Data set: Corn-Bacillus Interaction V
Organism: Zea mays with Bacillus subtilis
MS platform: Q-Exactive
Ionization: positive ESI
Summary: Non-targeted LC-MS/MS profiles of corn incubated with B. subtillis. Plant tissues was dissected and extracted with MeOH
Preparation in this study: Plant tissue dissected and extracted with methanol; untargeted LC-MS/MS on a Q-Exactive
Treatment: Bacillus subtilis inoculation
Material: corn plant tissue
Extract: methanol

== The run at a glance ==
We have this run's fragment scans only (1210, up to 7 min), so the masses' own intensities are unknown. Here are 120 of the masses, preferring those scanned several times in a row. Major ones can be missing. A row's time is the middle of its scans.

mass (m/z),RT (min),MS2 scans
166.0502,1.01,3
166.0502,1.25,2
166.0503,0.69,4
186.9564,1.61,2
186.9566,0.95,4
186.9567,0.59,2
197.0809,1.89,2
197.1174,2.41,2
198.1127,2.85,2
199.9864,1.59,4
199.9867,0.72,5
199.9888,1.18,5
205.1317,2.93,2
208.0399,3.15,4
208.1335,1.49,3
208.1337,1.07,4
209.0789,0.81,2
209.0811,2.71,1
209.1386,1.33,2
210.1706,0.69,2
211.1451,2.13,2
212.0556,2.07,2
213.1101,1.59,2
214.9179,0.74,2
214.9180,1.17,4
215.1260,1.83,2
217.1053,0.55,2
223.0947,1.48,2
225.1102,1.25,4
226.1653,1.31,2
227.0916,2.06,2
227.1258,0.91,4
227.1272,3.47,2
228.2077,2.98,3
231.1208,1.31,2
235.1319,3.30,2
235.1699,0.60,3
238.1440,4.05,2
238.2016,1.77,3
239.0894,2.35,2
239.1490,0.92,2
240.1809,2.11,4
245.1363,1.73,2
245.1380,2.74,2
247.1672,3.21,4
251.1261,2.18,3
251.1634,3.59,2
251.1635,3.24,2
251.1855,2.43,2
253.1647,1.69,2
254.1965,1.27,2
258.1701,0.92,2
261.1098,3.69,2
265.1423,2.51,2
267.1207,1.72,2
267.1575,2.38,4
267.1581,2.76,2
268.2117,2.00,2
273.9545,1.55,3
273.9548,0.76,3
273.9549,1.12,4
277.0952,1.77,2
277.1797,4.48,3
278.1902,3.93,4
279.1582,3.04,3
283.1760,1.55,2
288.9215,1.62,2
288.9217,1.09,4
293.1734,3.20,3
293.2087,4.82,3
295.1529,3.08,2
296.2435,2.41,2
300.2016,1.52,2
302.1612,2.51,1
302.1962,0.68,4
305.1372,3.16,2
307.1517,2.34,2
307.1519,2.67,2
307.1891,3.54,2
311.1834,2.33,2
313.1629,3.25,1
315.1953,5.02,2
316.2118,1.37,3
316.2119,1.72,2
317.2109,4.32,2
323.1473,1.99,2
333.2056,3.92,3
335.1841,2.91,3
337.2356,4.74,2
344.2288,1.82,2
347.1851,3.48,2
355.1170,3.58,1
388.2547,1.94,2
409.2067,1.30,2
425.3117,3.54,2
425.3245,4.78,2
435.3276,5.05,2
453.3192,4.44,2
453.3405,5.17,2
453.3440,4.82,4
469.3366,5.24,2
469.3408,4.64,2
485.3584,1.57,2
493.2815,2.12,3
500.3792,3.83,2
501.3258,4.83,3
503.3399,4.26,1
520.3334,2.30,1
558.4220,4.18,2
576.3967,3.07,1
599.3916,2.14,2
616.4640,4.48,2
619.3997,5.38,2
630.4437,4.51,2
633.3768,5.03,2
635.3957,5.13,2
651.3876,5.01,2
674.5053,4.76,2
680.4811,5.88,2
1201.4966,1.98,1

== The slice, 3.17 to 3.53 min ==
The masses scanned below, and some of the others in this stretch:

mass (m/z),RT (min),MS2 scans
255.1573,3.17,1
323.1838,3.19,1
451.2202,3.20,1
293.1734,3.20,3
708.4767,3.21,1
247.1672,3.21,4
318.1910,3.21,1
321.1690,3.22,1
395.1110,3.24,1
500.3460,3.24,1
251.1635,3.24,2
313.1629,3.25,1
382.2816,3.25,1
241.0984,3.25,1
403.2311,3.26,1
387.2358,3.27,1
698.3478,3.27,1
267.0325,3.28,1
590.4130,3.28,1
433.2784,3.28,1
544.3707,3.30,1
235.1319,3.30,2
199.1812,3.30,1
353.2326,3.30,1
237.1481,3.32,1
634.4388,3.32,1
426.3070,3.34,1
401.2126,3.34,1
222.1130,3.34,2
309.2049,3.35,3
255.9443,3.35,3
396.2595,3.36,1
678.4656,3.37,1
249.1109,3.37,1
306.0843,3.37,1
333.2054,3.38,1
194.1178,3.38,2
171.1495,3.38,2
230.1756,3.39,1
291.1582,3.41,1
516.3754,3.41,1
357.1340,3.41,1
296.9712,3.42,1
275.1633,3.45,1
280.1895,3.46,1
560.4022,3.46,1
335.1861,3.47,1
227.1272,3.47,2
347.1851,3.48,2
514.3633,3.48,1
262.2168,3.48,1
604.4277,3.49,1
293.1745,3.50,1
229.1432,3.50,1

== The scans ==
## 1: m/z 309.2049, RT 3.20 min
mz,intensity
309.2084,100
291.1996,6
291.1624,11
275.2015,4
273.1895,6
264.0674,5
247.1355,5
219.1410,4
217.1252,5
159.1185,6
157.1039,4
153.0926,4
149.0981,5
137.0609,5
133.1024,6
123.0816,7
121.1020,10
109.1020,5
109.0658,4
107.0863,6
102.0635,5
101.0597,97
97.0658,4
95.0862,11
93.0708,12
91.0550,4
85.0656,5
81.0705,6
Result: Fragments with one fitting formula: 121.1020 C9H13+, 109.1020 C8H13+, 107.0863 C8H11+, 95.0862 C7H11+, 93.0708 C7H9+, 85.0656 C5H9O+, 81.0705 C6H9+. Tentative formulas, best first: C18H29O4+, score 0.15.

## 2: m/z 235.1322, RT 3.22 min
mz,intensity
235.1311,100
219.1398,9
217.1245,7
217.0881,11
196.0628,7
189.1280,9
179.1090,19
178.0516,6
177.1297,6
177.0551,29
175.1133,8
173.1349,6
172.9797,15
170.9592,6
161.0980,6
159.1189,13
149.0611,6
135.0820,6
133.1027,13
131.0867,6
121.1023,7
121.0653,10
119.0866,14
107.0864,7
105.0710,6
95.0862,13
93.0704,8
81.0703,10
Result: Fragments with one fitting formula: 121.0653 C8H9O+, 107.0864 C8H11+, 95.0862 C7H11+, 93.0704 C7H9+, 81.0703 C6H9+.

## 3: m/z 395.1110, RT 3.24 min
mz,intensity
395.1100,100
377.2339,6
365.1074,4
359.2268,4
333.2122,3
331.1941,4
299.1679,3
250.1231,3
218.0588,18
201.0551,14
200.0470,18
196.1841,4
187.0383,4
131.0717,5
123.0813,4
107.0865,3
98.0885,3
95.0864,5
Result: Best ion formula, uncertain: C20H20NaO7+. This scan alone may not settle the call.

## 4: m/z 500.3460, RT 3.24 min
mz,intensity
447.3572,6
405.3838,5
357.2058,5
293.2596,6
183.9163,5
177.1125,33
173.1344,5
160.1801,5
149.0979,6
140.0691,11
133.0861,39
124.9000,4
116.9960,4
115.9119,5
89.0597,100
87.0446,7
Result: Fragments with one fitting formula: 133.0861 C6H13O3+, 89.0597 C4H9O2+, 87.0446 C4H7O2+.

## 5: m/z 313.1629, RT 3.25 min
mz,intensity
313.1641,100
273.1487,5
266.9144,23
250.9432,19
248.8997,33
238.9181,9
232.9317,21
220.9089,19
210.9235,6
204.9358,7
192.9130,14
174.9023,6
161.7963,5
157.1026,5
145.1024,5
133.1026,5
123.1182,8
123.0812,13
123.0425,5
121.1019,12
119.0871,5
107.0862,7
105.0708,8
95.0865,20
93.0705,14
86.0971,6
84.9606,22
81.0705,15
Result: Fragments with one fitting formula: 123.0812 C8H11O+, 121.1019 C9H13+, 107.0862 C8H11+, 93.0705 C7H9+, 86.0971 C5H12N+, 81.0705 C6H9+.

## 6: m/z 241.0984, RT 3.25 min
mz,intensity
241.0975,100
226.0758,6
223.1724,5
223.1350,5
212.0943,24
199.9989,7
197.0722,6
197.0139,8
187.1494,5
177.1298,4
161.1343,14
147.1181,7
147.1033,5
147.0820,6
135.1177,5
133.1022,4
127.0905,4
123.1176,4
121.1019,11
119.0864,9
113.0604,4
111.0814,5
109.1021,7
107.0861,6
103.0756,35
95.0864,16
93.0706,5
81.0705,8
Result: Best ion formula, uncertain: C14H13N2O2+. This spectrum alone may not be enough to confirm it.

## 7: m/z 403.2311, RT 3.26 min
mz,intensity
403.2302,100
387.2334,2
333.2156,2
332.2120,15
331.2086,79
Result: C18H36NaO8+; most likely C18H36O8 as [M+Na]+. No structure assigned. Confidence 0.85.
Annotated peaks: 331.2086 C15H32NaO6+; 403.2302 precursor

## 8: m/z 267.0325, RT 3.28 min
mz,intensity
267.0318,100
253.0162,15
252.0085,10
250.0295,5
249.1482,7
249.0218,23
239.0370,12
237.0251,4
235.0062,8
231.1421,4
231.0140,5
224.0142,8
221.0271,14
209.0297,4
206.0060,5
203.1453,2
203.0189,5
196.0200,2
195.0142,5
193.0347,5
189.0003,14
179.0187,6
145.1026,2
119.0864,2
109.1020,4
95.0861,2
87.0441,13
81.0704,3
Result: Best ion formula, uncertain: C12H11O5S+. Confidence 0.60.
Annotated peaks: 87.0441 C4H7O2+; 119.0864 C9H11+; 221.0271 C11H9O3S+; 224.0142 C10H8O4S+•; 235.0062 C11H7O4S+; 239.0370 C11H11O4S+; 249.0218 C12H9O4S+; 250.0295 C12H10O4S+•; 252.0085 C11H8O5S+•; 253.0162 C11H9O5S+; 267.0318 precursor

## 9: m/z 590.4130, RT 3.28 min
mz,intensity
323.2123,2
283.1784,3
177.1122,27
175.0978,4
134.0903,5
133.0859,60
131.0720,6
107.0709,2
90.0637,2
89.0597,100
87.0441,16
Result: C27H60NO12+; most likely C27H56O12 as [M+NH4]+. No structure assigned. Confidence 0.77. Likely class: Organooxygen compounds.
Candidates for C27H56O12 [M+NH4]+, with the chance of each: CC(CO)OCC(C)OCC(C)OCC(C)OCC(C)OCCOCCOCCOCCOCCOCCO (in silico): 0.13; CCC(C)COCCOCCOCCOCCOCCOCCOCCOCCOCCOCCOCCO: 0.07; CCCCCOCCOCCOCCOCCOCCOCCOCCOCCOCCOCCOCCO: 0.03; not listed: 0.77
Annotated peaks: 87.0441 C4H7O2+; 89.0597 C4H9O2+; 133.0859 C6H13O3+; 177.1122 C8H17O4+

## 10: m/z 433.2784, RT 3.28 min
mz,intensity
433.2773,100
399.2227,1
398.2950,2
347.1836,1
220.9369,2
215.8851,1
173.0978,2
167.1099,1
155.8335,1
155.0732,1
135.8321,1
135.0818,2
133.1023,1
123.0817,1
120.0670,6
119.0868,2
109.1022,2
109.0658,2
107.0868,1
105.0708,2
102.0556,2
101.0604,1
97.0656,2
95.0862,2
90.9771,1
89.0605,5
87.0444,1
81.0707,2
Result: Ion formula C20H42NaO8+; adduct and structure open. This ion alone may not settle the call.

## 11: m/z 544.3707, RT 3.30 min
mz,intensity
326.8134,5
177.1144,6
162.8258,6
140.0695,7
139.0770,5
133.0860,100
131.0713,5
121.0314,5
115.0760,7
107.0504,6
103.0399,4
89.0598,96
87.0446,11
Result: C25H54NO11+; most likely C25H50O11 as [M+NH4]+. No structure assigned. Confidence 0.81.
Annotated peaks: 87.0446 C4H7O2+; 89.0598 C4H9O2+; 103.0399 C4H7O3+; 115.0760 C6H11O2+; 133.0860 C6H13O3+

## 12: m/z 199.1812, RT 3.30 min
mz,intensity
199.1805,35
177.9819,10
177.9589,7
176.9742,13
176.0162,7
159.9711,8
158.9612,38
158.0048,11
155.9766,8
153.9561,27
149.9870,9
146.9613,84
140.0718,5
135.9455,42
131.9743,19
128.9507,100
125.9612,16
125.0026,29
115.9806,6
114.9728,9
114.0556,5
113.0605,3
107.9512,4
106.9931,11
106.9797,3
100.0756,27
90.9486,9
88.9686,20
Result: Best ion formula, uncertain: C11H23N2O+. This spectrum alone may not be enough to confirm it. Some main peaks are unassigned, so the spectrum may be mixed.

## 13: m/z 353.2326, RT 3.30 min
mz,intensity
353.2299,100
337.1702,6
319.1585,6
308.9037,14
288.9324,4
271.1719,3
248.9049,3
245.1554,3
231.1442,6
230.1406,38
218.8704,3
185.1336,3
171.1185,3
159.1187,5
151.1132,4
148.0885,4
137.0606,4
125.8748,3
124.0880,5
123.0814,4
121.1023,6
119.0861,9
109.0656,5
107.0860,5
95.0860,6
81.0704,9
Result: Best ion formula, uncertain: C20H33O5+.

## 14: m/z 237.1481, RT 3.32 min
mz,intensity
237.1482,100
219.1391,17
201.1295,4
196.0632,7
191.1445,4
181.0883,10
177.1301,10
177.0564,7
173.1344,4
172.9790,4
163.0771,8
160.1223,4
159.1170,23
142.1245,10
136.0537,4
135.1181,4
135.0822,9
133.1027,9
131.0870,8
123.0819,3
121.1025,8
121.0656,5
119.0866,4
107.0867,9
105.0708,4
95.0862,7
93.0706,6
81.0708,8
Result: Ion formula C14H21O3+; adduct and structure open. This scan alone may not settle the call.

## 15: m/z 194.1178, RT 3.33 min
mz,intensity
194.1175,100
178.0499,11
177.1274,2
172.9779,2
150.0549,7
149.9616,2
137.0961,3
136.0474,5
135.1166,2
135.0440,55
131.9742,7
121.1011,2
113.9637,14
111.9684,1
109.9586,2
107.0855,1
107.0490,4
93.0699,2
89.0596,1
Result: C11H16NO2+; most likely C11H15NO2 as [M+H]+. No structure assigned. Confidence 0.73.
Annotated peaks: 93.0699 C7H9+; 107.0490 C7H7O+; 121.1011 C9H13+; 135.0440 C8H7O2+; 137.0961 C9H13O+; 150.0549 C8H8NO2+; 194.1175 precursor

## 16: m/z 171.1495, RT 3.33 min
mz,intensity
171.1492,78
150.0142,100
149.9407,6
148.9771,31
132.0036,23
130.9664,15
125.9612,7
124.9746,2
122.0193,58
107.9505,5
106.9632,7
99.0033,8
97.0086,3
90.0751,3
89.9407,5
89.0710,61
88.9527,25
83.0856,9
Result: Best ion formula, uncertain: C9H19N2O+. This spectrum alone may not be enough to confirm it. Some main peaks are unassigned, so the spectrum may be mixed.

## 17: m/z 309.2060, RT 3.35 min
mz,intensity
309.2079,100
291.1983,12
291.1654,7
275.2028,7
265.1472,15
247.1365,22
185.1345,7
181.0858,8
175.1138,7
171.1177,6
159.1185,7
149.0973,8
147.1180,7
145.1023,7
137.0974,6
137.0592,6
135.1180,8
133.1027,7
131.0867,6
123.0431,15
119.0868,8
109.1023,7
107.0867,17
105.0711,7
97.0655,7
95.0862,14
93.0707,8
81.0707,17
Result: Best ion formula, uncertain: C18H29O4+. This scan alone may not settle the call.

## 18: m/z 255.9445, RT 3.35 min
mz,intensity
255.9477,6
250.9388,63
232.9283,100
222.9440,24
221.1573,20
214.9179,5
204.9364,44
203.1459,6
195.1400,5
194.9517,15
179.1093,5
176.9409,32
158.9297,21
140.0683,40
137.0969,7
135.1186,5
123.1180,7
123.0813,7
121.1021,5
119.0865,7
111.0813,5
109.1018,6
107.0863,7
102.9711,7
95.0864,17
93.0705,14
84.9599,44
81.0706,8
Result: Reads as inorganic or metal-containing ion. Confidence 0.80.

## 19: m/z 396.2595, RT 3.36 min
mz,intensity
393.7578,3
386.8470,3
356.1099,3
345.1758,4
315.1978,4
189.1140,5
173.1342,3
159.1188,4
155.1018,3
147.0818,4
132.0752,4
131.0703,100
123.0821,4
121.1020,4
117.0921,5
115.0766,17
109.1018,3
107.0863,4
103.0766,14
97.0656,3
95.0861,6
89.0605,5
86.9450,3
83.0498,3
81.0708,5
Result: Fragments with one fitting formula: 95.0861 C7H11+, 89.0605 C4H9O2+. Tentative formulas, best first: C18H38NO8+, score 0.40.

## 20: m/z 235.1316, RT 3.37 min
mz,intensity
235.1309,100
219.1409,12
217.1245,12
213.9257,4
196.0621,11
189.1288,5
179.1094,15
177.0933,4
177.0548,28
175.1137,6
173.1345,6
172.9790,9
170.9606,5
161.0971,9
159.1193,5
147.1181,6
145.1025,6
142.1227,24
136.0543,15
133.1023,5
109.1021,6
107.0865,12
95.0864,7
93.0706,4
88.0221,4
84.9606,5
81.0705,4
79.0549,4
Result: Fragments with one fitting formula: 95.0864 C7H11+, 93.0706 C7H9+, 81.0705 C6H9+, 79.0549 C6H7+.

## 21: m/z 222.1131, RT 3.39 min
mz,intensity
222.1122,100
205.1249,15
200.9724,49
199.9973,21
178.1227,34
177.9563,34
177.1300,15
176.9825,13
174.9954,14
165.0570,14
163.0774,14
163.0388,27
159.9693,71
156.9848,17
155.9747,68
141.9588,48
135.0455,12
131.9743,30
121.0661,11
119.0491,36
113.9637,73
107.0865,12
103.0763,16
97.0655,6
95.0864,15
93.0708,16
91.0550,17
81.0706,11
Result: Ion formula C12H16NO3+; adduct and structure open. This scan alone may not settle the call. Some main peaks are unassigned, so the spectrum may be mixed.

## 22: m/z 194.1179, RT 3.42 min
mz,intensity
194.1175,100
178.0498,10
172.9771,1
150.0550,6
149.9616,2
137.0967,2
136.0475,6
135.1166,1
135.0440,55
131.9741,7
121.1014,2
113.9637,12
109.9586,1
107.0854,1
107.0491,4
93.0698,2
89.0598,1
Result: C11H16NO2+; most likely C11H15NO2 as [M+H]+. No structure assigned. Confidence 0.73.
Annotated peaks: 107.0491 C7H7O+; 135.0440 C8H7O2+; 150.0550 C8H8NO2+; 194.1175 precursor

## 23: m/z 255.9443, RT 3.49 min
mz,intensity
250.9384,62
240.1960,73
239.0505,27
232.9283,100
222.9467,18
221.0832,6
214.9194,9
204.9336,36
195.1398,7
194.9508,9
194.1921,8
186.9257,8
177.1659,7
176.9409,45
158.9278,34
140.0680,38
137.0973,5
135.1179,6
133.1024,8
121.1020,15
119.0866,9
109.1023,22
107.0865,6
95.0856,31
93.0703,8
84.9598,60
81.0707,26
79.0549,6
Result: Reads as inorganic or metal-containing ion. Confidence 0.80.

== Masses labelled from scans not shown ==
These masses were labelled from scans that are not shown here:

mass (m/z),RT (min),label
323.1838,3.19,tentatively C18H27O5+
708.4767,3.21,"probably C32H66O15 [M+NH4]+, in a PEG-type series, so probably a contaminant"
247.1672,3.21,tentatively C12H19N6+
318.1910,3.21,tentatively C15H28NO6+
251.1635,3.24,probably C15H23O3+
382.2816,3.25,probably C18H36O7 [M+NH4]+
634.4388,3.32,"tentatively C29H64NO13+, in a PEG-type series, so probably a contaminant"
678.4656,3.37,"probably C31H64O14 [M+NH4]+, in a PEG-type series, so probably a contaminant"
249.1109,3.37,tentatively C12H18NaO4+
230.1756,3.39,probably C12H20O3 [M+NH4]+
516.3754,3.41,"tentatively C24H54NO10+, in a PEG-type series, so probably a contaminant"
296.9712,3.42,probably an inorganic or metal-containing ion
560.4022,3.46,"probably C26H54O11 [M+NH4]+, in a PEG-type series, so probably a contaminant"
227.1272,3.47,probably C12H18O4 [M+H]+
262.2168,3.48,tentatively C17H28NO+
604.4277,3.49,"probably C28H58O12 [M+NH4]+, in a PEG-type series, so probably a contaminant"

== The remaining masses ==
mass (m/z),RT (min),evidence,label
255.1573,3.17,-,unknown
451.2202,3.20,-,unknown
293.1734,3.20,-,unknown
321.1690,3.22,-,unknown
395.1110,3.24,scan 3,tentatively C20H20NaO7+
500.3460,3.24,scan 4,unknown
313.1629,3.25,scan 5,unknown
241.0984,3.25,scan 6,tentatively C14H13N2O2+
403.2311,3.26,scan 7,probably C18H36O8 [M+Na]+
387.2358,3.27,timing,probably [M+Na]+ of the molecule that gives 382.2816 (C18H36O7)
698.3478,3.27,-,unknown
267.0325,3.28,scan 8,tentatively C12H11O5S+
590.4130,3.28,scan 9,"probably C27H56O12 [M+NH4]+, in a PEG-type series, so probably a contaminant"
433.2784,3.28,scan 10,probably C20H42NaO8+
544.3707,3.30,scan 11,probably C25H50O11 [M+NH4]+
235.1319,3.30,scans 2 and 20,unknown
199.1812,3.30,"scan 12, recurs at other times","tentatively C11H23N2O+ (the spectrum may be mixed) (perhaps background, or a peak's tail)"
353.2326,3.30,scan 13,tentatively C20H33O5+
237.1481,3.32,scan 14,probably C14H21O3+
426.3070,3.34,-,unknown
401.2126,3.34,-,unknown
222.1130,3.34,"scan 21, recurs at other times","probably C12H16NO3+ (the spectrum may be mixed) (perhaps background, or a peak's tail)"
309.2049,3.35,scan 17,tentatively C18H29O4+
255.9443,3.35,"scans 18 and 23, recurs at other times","probably an inorganic or metal-containing ion (perhaps background, or a peak's tail)"
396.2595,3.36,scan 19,unknown
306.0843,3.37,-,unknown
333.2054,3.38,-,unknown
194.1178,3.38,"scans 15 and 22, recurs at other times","probably C11H15NO2 [M+H]+ (perhaps background, or a peak's tail)"
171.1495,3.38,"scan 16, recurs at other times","tentatively C9H19N2O+ (the spectrum may be mixed) (perhaps background, or a peak's tail)"
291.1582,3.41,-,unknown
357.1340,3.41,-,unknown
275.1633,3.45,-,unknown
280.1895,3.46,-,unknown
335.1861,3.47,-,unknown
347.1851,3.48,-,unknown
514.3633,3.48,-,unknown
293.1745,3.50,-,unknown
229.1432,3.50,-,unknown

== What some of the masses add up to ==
- At 3.25 min, 2 masses probably come from one molecule, C18H36O7: 382.2816 [M+NH4]+ and 387.2358 [M+Na]+.